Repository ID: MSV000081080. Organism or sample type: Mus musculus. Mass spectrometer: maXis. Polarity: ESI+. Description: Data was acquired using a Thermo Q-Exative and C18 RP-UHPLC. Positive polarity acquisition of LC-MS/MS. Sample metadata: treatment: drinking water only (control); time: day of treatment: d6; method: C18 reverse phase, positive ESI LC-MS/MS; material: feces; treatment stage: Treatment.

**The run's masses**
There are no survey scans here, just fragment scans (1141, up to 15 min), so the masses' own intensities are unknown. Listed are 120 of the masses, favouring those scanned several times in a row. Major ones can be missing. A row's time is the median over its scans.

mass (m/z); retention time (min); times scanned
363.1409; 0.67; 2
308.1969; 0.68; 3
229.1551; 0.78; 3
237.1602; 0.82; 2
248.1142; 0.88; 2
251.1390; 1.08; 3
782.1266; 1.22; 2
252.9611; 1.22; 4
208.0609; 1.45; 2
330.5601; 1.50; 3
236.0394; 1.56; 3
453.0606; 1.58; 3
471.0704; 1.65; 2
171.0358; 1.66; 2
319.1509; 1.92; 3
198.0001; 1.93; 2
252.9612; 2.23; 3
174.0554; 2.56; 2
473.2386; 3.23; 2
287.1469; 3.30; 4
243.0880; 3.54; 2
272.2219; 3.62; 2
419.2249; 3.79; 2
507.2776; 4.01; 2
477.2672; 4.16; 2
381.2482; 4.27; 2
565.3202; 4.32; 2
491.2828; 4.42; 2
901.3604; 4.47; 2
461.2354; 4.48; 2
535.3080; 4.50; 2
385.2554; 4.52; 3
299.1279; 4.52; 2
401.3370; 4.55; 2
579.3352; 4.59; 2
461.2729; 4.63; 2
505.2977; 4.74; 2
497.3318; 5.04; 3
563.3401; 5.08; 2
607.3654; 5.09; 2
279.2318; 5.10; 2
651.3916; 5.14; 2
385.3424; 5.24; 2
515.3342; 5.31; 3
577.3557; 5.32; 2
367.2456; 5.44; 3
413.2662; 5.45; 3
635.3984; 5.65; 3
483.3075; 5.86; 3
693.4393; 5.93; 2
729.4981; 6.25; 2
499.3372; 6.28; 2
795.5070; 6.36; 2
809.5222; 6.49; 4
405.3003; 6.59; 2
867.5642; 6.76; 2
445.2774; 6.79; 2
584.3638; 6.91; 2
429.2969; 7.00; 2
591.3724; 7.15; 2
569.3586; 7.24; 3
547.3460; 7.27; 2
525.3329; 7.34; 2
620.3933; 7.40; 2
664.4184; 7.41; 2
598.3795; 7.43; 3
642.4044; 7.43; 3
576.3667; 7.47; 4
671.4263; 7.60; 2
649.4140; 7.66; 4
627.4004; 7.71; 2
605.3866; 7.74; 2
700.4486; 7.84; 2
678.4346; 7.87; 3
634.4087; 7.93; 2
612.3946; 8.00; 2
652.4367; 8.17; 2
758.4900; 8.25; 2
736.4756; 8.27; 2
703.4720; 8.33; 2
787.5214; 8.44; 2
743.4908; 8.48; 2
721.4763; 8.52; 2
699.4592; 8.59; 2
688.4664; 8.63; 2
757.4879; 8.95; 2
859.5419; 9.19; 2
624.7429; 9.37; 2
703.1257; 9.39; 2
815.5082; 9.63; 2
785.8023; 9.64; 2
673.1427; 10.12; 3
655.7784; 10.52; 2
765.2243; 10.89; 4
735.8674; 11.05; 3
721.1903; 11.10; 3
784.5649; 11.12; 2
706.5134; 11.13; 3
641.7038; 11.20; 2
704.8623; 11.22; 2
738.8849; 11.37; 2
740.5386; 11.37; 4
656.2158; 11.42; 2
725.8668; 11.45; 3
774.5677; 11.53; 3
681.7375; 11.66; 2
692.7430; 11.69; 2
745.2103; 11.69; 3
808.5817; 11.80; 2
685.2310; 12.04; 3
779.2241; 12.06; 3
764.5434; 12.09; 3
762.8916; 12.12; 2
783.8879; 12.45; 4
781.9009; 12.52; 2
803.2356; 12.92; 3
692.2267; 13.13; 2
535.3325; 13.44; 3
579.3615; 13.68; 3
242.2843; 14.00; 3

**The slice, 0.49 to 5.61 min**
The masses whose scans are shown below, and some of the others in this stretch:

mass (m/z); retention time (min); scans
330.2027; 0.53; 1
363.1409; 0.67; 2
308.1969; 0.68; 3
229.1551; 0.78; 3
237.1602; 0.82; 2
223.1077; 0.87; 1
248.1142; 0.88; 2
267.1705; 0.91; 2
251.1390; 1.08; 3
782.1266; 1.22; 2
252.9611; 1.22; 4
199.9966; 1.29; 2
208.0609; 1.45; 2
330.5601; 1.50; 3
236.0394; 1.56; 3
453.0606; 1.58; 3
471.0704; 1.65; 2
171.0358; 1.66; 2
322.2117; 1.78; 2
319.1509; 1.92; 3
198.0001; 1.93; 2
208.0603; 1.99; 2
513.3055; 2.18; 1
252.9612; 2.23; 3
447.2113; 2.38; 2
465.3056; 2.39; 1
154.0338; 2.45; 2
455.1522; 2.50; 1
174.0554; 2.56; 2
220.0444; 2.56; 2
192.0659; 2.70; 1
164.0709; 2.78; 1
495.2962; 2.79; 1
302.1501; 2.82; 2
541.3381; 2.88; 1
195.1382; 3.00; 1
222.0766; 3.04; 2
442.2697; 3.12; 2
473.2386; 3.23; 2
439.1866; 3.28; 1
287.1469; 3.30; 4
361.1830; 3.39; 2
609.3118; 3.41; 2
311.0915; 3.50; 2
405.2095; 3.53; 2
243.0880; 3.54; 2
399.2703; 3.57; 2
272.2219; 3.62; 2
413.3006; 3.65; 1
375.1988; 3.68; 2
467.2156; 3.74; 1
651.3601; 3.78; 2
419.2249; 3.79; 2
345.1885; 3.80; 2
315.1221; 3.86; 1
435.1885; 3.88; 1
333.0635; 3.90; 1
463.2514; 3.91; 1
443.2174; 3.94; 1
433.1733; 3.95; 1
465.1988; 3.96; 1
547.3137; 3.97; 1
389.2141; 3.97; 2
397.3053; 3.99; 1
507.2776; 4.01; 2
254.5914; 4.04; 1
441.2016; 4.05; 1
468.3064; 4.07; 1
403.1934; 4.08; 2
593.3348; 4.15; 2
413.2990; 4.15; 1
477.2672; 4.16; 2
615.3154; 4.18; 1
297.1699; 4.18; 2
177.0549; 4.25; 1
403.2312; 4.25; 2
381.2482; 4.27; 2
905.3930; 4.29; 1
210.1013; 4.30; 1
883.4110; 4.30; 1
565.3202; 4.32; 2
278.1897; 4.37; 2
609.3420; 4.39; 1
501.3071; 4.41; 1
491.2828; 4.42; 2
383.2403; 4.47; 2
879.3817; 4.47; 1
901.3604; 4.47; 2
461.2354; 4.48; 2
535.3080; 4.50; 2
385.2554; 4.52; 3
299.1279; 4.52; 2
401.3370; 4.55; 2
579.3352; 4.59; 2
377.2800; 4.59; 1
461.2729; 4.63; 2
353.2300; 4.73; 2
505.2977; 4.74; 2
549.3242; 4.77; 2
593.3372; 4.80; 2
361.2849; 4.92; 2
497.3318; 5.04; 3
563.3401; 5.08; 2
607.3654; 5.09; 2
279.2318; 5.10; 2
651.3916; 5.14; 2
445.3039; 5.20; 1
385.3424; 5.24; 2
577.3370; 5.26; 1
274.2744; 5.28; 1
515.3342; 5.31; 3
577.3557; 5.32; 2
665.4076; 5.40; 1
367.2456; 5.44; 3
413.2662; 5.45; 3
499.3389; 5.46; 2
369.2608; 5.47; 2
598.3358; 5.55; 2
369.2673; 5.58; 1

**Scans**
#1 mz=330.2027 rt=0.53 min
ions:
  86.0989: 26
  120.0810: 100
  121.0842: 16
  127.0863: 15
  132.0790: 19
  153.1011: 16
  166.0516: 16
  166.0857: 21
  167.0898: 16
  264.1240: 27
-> Fragments with one fitting formula: 127.0863 C6H11N2O+, 120.0810 C8H10N+. Commonly read as 120.0810 (phenylalanine immonium), though other structures fit.

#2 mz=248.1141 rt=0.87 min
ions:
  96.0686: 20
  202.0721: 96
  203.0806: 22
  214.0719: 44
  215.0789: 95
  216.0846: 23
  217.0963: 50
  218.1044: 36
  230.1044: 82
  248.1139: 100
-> Likely formula C11H13N5O2 ([M+H]+, ion C11H14N5O2+).
Ranked candidates for C11H13N5O2 [M+H]+:
CC(CO)c1cn2c3nc[nH]c3c(=O)n(C)c2n1 (in silico): 17%
not listed: 83%
Fragment ions:
248.1139 = precursor
230.1044 = C11H12N5O+
218.1044 = C10H12N5O+
217.0963 = C10H11N5O+•
215.0789 = C10H9N5O+•
214.0719 = C10H8N5O+
202.0721 = C9H8N5O+

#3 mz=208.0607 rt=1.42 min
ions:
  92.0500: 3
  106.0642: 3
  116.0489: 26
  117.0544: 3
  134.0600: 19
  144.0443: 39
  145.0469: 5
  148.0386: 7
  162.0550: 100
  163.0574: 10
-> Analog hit: 2-oxo-1,2,3,4-tetrahydroquinoline-4-carboxylic acid | O=C1CC(C(=O)O)c2ccccc2N1 | [M+H]+ | delta +15.9949 | +O. Formula C10H9NO4, [M+H]+. The formula is firmer than the structure.
Fragment ions:
162.0550 = C9H8NO2+
148.0386 = C8H6NO2+
144.0443 = C9H6NO+
134.0600 = C8H8NO+

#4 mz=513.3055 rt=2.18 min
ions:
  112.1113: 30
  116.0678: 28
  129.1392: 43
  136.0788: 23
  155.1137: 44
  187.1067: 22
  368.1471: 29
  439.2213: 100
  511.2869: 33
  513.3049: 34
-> Fragments with one fitting formula: 129.1392 C7H17N2+, 112.1113 C7H14N+.

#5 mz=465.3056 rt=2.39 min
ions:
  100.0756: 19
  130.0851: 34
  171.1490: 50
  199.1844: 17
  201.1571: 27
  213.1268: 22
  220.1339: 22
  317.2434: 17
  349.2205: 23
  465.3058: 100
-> Fragments with one fitting formula: 171.1490 C9H19N2O+, 100.0756 C5H10NO+.

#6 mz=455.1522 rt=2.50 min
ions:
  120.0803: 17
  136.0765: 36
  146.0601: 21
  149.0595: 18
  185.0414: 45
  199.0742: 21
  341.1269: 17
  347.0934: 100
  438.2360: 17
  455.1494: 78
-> Fragments with one fitting formula: 120.0803 C8H10N+. Commonly read as 120.0803 (phenylalanine immonium), though other structures fit.

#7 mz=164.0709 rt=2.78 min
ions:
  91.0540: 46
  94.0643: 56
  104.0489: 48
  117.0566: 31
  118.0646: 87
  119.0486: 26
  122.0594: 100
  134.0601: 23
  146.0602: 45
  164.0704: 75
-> Composition C9H10NO2+; not identified further.
Fragment ions:
164.0704 = precursor
146.0602 = C9H8NO+
134.0601 = C8H8NO+
122.0594 = C7H8NO+
119.0486 = C8H7O+
118.0646 = C8H8N+
117.0566 = C8H7N+•
104.0489 = C7H6N+
94.0643 = C6H8N+
91.0540 = C7H7+

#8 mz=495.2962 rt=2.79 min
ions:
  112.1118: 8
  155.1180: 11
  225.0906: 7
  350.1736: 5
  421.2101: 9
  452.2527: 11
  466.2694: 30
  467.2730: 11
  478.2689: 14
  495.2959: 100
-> Likely formula C28H38N4O4 ([M+H]+, ion C28H39N4O4+). Likely class: Macrolactams.
Ranked candidates for C28H38N4O4 [M+H]+:
O=C1CC2NCCCNCCCCN(CCCN1)C(=O)CCc1ccc(O)c(c1)Oc1ccc2cc1 (in silico): 18%
not listed: 82%
Fragment ions:
495.2959 = precursor
478.2689 = C28H36N3O4+
466.2694 = C27H36N3O4+
452.2527 = C26H34N3O4+
421.2101 = C25H29N2O4+
350.1736 = C22H24NO3+
225.0906 = C15H13O2+
155.1180 = C8H15N2O+
112.1118 = C7H14N+

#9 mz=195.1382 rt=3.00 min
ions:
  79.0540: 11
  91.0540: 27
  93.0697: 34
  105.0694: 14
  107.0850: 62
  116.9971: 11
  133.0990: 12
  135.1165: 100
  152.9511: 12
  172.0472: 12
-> Composition C12H19O2+; not identified further.
Ranked candidates for C12H18O2 [M+H]+:
C=C(C)C1CC=C(C)C(OC(C)=O)C1: 27%
Myrtenyl acetate, CC(=O)OCC1=CCC2CC1C2(C)C: 17%
p-Mentha-1(7),5-dien-2-ol acetate, C=C1C=CC(C(C)C)CC1OC(C)=O: 8%
not listed: 48%
Fragment ions:
135.1165 = C10H15+
107.0850 = C8H11+
105.0694 = C8H9+
93.0697 = C7H9+
91.0540 = C7H7+
79.0540 = C6H7+

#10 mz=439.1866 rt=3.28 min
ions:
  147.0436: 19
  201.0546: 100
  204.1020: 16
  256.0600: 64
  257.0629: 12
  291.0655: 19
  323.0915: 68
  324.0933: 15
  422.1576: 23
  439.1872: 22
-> Composition C24H27N2O6+; not identified further.
Fragment ions:
439.1872 = precursor
422.1576 = C24H24NO6+
323.0915 = C19H15O5+
291.0655 = C18H11O4+
256.0600 = C14H10NO4+
204.1020 = C12H14NO2+
201.0546 = C12H9O3+
147.0436 = C9H7O2+

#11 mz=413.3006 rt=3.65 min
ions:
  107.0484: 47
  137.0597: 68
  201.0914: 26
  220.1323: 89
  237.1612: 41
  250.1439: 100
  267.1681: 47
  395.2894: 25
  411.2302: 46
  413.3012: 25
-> Best ion formula, uncertain: C22H41N2O5+. This ion alone may not settle the call.

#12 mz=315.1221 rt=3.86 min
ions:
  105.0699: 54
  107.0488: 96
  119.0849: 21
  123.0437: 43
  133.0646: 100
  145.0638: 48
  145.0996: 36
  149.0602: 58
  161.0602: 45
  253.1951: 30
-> Likely formula C18H18O5 ([M+H]+, ion C18H19O5+).
Ranked candidates for C18H18O5 [M+H]+:
6-Hydroxyenterolactone, O=C1OCC(Cc2cccc(O)c2)C1Cc1cc(O)ccc1O: 14%
2-Hydroxyenterolactone, O=C1OCC(Cc2cccc(O)c2)C1Cc1cccc(O)c1O: 9%
5-Hydroxyenterolactone, O=C1OCC(Cc2cccc(O)c2)C1Cc1cc(O)cc(O)c1: 8%
not listed: 69%
Fragment ions:
161.0602 = C10H9O2+
149.0602 = C9H9O2+
145.0638 = C10H9O+
133.0646 = C9H9O+
123.0437 = C7H7O2+
119.0849 = C9H11+
107.0488 = C7H7O+
105.0699 = C8H9+

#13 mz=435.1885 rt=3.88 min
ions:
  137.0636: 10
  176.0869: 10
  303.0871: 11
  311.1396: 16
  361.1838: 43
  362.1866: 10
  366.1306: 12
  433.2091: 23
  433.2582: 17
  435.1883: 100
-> Best ion formula, uncertain: C23H28N2NaO5+. This ion alone may not settle the call.

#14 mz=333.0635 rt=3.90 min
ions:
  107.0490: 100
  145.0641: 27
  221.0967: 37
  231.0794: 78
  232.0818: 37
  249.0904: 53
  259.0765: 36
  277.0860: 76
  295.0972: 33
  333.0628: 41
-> Reads as metal adduct ion.

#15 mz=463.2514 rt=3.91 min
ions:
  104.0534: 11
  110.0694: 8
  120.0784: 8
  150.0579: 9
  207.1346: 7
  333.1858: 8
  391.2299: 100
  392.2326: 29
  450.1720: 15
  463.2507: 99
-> Best ion formula, uncertain: C20H40NaO10+.
Fragment ions:
463.2507 = precursor
391.2299 = C17H36NaO8+
207.1346 = C11H20NaO2+

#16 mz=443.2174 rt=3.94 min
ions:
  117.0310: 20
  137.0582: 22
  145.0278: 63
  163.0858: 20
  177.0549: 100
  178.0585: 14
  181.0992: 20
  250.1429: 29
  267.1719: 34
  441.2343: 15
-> Best ion formula, uncertain: C24H31N2O6+.
Fragment ions:
250.1429 = C14H20NO3+
177.0549 = C10H9O3+
163.0858 = C9H11N2O+
145.0278 = C9H5O2+

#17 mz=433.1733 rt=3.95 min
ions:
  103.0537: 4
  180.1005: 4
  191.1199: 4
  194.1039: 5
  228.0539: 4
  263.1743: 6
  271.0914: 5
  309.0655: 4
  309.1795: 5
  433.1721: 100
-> Best ion formula, uncertain: C23H26N2NaO5+. This scan alone may not settle the call.

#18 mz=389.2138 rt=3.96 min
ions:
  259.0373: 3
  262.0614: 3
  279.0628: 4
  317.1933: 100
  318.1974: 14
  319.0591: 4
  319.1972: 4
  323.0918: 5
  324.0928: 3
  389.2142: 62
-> Likely formula C17H34O8 ([M+Na]+, ion C17H34NaO8+). This scan alone may not settle the call.
Ranked candidates for C17H34O8 [M+Na]+:
CCCCOCCOCCOCCOCCOCCOCCC(=O)O: 23%
not listed: 77%
Fragment ions:
389.2142 = precursor
317.1933 = C14H30NaO6+

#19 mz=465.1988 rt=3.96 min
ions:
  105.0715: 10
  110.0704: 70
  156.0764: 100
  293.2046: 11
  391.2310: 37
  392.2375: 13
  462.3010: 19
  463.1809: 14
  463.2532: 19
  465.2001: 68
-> Likely formula C24H30N2O6 ([M+Na]+, ion C24H30N2NaO6+). This ion alone may not settle the call.

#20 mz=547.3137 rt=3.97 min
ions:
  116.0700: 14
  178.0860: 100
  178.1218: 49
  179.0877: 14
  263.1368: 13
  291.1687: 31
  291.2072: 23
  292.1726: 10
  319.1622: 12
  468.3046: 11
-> Likely formula C28H42N4O7 ([M+H]+, ion C28H43N4O7+). This scan alone may not settle the call.
Fragment ions:
291.2072 = C17H27N2O2+
291.1687 = C16H23N2O3+
178.1218 = C11H16NO+
178.0860 = C10H12NO2+
116.0700 = C5H10NO2+

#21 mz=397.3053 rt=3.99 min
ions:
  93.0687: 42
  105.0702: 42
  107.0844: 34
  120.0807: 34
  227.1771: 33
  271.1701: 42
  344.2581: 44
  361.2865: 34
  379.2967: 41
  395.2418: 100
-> Best ion formula, uncertain: C22H41N2O4+. This scan alone may not settle the call.

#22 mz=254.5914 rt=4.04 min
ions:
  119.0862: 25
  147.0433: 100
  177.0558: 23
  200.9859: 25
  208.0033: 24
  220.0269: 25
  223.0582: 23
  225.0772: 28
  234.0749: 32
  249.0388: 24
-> Unassigned.

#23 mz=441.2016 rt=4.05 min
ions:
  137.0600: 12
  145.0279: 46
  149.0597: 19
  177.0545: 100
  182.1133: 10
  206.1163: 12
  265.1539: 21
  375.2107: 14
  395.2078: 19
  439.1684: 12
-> Likely Diferuloyl putrescine, COc1cc(C=CC(=O)NCCCCNC(=O)C=Cc2ccc(O)c(OC)c2)ccc1O or a close isomer (C24H28N2O6, [M+H]+). Likely class: Cinnamic acids and derivatives.
Ranked candidates for C24H28N2O6 [M+H]+:
Diferuloyl putrescine, COc1cc(C=CC(=O)NCCCCNC(=O)C=Cc2ccc(O)c(OC)c2)ccc1O: 47%
COc1ccc(C=CC(=O)NCCCCNC(=O)C=Cc2ccc(OC)c(O)c2)cc1O: 12%
COc1cc(C=CC(=O)N(CCCCN)C(=O)C=Cc2ccc(O)c(OC)c2)ccc1O: 4%
not listed: 37%
Fragment ions:
265.1539 = C14H21N2O3+
206.1163 = C12H16NO2+
177.0545 = C10H9O3+
149.0597 = C9H9O2+
145.0279 = C9H5O2+
137.0600 = C8H9O2+

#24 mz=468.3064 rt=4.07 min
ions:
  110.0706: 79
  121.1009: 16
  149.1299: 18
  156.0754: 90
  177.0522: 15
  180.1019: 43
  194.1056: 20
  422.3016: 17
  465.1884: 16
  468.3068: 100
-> Best ion formula, uncertain: C24H42N3O6+. This scan alone may not settle the call.

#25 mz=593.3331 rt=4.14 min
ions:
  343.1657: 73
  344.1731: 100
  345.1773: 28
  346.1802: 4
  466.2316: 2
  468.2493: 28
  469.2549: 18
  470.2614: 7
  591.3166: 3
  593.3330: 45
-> Likely formula C33H44N4O6 ([M+H]+, ion C33H45N4O6+). Likely class: Tetrapyrroles and derivatives.
Ranked candidates for C33H44N4O6 [M+H]+:
CCC1=C(C)C(Cc2[nH]c(C=C3N=C(CC4NC(=O)C(C)C4CC)C(C)=C3CCC(=O)O)c(CCC(=O)O)c2C)NC1=O (in silico): 16%
not listed: 84%
Fragment ions:
593.3330 = precursor
469.2549 = C26H35N3O5+•
468.2493 = C26H34N3O5+
344.1731 = C19H24N2O4+•
343.1657 = C19H23N2O4+

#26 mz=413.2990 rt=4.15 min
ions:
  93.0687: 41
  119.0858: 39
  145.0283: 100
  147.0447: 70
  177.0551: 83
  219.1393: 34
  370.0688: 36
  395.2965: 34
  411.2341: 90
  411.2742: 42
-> Fragments with one fitting formula: 119.0858 C9H11+.

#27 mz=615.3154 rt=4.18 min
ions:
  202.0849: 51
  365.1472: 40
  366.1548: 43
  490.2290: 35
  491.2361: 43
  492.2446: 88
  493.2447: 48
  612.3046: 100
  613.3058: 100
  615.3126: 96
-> Comes out with scan 25, and together they fit one molecule, C33H44N4O6, as [M+H]+ there and [M+Na]+ here. The ion is then C33H44N4NaO6+.
Ranked candidates for C33H44N4O6 [M+Na]+:
Urobilinogen, CCC1=C(C)C(Cc2[nH]c(Cc3[nH]c(CC4NC(=O)C(C)=C4CC)c(C)c3CCC(=O)O)c(CCC(=O)O)c2C)NC1=O: 50%
CCC1=C(C)C(Cc2[nH]c(Cc3[nH]c(CC4NC(=O)C(CC)=C4C)c(C)c3CCC(=O)O)c(CCC(=O)O)c2C)NC1=O: 7%
not listed: 43%
Fragment ions:
492.2446 = C26H35N3NaO5+
491.2361 = C26H34N3NaO5+•
490.2290 = C26H33N3NaO5+
365.1472 = C19H22N2NaO4+
202.0849 = C10H10N4O+•

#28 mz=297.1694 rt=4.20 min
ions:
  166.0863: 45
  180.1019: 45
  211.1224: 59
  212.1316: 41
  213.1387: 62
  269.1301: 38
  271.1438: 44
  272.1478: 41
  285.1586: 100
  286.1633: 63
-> Unknown.

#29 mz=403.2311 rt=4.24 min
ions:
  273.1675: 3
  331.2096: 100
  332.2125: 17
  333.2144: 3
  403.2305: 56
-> Likely formula C18H36O8 ([M+Na]+, ion C18H36NaO8+).

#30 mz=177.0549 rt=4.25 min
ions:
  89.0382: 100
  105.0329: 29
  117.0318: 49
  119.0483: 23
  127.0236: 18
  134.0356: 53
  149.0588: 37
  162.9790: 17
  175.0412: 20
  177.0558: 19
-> Composition C10H9O3+; not identified further. Some main peaks are unassigned, so the spectrum may be mixed.

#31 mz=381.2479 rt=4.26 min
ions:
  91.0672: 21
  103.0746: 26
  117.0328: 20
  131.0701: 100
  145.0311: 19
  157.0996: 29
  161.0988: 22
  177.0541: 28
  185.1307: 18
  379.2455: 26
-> Appears at about the same time as scan 29, and together they fit one molecule, C18H36O8, as [M+Na]+ there and [M+H]+ here. So this ion is probably C18H37O8+.

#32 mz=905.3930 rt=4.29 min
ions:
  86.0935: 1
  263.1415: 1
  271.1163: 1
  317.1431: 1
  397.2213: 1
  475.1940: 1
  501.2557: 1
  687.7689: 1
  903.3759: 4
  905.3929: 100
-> Best ion formula, uncertain: C49H54N8NaO8+. This scan alone may not settle the call.

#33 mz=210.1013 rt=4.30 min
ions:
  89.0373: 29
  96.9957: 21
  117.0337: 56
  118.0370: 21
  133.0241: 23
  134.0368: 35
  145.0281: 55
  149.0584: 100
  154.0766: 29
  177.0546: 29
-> No confident match or formula.

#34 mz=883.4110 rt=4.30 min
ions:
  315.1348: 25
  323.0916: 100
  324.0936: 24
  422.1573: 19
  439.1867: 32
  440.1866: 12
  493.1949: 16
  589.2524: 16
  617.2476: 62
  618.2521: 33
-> Tentatively Velpatasvir, COCC1CC(c2ncc(-c3ccc4c(c3)COc3cc5c(ccc6nc(C7CCC(C)N7C(=O)C(NC(=O)OC)C(C)C)[nH]c65)cc3-4)[nH]2)N(C(=O)C(NC(=O)OC)c2ccccc2)C1 (C49H54N8O8, [M+H]+). This ion alone may not settle the call.

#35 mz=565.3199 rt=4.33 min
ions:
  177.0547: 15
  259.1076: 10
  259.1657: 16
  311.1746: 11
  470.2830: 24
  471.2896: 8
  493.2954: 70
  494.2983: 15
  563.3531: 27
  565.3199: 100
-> Unknown.

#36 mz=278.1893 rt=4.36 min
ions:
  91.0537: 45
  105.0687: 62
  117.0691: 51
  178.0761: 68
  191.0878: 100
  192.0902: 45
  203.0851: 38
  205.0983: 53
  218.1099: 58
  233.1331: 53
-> Composition C20H24N+; not identified further. This scan alone may not settle the call.

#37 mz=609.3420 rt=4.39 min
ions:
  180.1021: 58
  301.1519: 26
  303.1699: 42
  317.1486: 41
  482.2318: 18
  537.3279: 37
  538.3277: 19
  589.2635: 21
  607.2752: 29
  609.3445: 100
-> No annotation.

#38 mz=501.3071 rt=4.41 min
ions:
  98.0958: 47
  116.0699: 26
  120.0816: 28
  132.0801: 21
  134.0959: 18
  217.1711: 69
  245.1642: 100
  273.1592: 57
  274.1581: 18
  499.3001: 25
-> Best ion formula, uncertain: C27H41N4O5+.
Fragment ions:
274.1581 = C20H20N+
273.1592 = C16H21N2O2+
245.1642 = C15H21N2O+
134.0959 = C9H12N+
132.0801 = C9H10N+
120.0816 = C8H10N+
116.0699 = C5H10NO2+
98.0958 = C6H12N+

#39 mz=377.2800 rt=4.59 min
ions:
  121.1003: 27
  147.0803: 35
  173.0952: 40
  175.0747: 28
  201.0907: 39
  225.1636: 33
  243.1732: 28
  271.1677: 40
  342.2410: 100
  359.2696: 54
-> Likely formula C22H36N2O3 ([M+H]+, ion C22H37N2O3+).
Fragment ions:
359.2696 = C22H35N2O2+
342.2410 = C22H32NO2+
243.1732 = C17H23O+
201.0907 = C13H13O2+
175.0747 = C11H11O2+
173.0952 = C12H13O+
147.0803 = C10H11O+
121.1003 = C9H13+

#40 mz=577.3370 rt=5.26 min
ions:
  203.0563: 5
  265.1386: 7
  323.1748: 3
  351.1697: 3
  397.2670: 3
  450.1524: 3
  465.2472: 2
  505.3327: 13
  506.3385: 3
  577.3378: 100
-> No annotation.

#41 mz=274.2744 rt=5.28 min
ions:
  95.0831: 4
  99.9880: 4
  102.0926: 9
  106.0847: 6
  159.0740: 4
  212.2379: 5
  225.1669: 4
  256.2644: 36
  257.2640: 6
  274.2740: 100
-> Composition C16H36NO2+; not identified further.
Ranked candidates:
Palmitic acid, CCCCCCCCCCCCCCCC(=O)O as [M+NH4]+: 28%
Lauryldiethanolamine, CCCCCCCCCCCCN(CCO)CCO as [M+H]+: 9%
not listed: 63%
Fragment ions:
274.2740 = precursor
256.2644 = C16H34NO+
212.2379 = C14H30N+

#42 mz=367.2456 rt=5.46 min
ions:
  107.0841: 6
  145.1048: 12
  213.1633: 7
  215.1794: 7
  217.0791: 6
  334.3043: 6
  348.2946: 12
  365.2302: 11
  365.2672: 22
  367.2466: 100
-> Unknown.

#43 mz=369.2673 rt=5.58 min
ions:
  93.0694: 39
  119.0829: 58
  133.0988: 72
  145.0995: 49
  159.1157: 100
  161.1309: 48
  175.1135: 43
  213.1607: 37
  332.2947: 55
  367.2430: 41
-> Fragments with one fitting formula: 93.0694 C7H9+.

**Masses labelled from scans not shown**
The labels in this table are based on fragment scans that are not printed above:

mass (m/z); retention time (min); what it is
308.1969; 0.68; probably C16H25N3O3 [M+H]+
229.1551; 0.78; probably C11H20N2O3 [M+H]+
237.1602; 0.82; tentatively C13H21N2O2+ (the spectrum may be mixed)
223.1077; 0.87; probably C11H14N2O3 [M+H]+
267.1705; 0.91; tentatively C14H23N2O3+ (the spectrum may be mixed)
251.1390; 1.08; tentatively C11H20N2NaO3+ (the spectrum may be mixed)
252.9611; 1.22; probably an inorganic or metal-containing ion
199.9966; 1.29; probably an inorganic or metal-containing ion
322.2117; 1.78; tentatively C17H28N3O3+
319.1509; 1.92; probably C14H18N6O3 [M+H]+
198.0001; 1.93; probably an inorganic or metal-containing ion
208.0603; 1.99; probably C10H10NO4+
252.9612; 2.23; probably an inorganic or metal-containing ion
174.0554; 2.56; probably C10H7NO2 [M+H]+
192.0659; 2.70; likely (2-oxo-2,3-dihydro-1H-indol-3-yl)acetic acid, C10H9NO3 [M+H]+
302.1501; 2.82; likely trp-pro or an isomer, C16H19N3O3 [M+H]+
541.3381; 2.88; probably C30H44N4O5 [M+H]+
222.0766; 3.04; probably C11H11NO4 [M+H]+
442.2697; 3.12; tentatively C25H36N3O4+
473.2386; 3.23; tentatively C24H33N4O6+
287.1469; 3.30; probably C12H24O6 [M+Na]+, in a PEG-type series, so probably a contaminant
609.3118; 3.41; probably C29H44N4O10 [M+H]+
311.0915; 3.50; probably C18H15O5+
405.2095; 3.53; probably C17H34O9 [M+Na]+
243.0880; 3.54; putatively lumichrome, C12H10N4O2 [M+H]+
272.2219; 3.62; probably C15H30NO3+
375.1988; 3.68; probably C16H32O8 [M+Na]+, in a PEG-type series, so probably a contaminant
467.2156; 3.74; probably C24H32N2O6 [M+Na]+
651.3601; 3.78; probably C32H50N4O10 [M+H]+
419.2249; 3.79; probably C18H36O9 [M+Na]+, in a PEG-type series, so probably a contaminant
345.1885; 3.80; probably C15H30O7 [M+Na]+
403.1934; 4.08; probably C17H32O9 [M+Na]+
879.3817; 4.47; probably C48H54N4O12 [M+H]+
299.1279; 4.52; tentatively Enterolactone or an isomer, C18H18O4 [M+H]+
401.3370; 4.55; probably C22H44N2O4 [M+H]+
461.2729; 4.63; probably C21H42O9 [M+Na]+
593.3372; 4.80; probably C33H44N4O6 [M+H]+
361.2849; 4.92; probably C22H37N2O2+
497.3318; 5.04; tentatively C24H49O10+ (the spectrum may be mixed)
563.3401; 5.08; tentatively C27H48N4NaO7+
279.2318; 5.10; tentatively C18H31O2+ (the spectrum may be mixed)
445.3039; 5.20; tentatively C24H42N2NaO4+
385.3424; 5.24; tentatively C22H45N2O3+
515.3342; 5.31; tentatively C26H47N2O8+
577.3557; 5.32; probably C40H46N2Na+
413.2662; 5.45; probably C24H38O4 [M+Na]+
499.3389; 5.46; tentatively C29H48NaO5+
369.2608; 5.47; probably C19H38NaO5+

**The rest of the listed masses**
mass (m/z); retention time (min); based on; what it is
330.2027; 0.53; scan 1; unlabelled
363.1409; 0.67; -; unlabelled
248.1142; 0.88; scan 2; probably C11H13N5O2 [M+H]+
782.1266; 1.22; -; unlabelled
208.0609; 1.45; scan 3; probably C10H9NO4 [M+H]+
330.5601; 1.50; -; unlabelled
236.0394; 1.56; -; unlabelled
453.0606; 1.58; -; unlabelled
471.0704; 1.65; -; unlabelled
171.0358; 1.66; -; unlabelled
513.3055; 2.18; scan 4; unlabelled
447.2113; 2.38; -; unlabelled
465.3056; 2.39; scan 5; unlabelled
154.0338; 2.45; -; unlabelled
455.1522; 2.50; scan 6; unlabelled
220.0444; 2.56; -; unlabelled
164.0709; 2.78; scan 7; C9H10NO2+
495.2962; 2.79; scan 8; probably C28H38N4O4 [M+H]+
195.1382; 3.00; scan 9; C12H19O2+
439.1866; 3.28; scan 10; C24H27N2O6+
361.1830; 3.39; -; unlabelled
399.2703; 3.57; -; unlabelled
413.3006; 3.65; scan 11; tentatively C22H41N2O5+
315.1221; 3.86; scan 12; probably C18H18O5 [M+H]+
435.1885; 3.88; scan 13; tentatively C23H28N2NaO5+
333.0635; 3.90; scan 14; probably a metal adduct ion
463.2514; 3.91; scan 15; tentatively C20H40NaO10+, in a PEG-type series, so probably a contaminant
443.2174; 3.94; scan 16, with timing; probably [M+H]+ of the molecule that gives 465.1988 (C24H30N2O6)
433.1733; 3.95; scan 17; tentatively C23H26N2NaO5+
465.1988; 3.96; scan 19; probably C24H30N2O6 [M+Na]+
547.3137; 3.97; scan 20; probably C28H42N4O7 [M+H]+
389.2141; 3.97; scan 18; probably C17H34O8 [M+Na]+
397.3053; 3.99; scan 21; tentatively C22H41N2O4+
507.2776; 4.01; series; likely a PEG-type polymer or detergent, in a series with steps of C2H4O
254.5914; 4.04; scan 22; unlabelled
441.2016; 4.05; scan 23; likely Diferuloyl putrescine or an isomer, C24H28N2O6 [M+H]+
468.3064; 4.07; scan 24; tentatively C24H42N3O6+
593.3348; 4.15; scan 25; probably C33H44N4O6 [M+H]+
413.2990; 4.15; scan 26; unlabelled
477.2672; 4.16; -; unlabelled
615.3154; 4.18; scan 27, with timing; probably [M+Na]+ of the molecule that gives 593.3348 (C33H44N4O6)
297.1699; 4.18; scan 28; unlabelled
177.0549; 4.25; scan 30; probably C10H9O3+ (the spectrum may be mixed)
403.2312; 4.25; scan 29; probably C18H36O8 [M+Na]+
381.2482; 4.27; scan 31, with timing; probably [M+H]+ of the molecule that gives 403.2312 (C18H36O8)
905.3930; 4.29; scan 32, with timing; probably [M+Na]+ of the molecule that gives 883.4110 (tentatively Velpatasvir)
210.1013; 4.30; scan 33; unlabelled
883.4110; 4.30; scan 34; tentatively Velpatasvir, C49H54N8O8 [M+H]+
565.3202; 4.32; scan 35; unlabelled
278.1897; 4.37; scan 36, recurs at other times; probably C20H24N+ (perhaps background, or a peak's tail)
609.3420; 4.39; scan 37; unlabelled
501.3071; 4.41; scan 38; tentatively C27H41N4O5+
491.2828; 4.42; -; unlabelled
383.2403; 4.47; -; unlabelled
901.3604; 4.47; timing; probably [M+Na]+ of the molecule that gives 879.3817 (C48H54N4O12)
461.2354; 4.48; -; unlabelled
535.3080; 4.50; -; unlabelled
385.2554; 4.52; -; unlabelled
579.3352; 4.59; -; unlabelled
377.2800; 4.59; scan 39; probably C22H36N2O3 [M+H]+
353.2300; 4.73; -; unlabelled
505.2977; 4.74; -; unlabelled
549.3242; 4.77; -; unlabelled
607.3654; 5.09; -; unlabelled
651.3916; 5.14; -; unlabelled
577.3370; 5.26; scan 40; unlabelled
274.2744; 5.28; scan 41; C16H36NO2+
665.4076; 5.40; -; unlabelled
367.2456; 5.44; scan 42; unlabelled
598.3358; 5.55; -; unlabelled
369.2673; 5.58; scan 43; unlabelled

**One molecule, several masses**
- At 3.96 min, 2 masses probably come from one molecule, C24H30N2O6: 465.1988 [M+Na]+ and 443.2174 [M+H]+.
- At 4.15 min, 2 masses probably come from one molecule, C33H44N4O6: 593.3348 [M+H]+ and 615.3154 [M+Na]+.
- At 4.25 min, 2 masses probably come from one molecule, C18H36O8: 403.2312 [M+Na]+ and 381.2482 [M+H]+.
- At 4.30 min, 2 masses probably come from one molecule, tentatively Velpatasvir (C49H54N8O8): 883.4110 [M+H]+ and 905.3930 [M+Na]+.
- At 4.47 min, 2 masses probably come from one molecule, C48H54N4O12: 879.3817 [M+H]+ and 901.3604 [M+Na]+.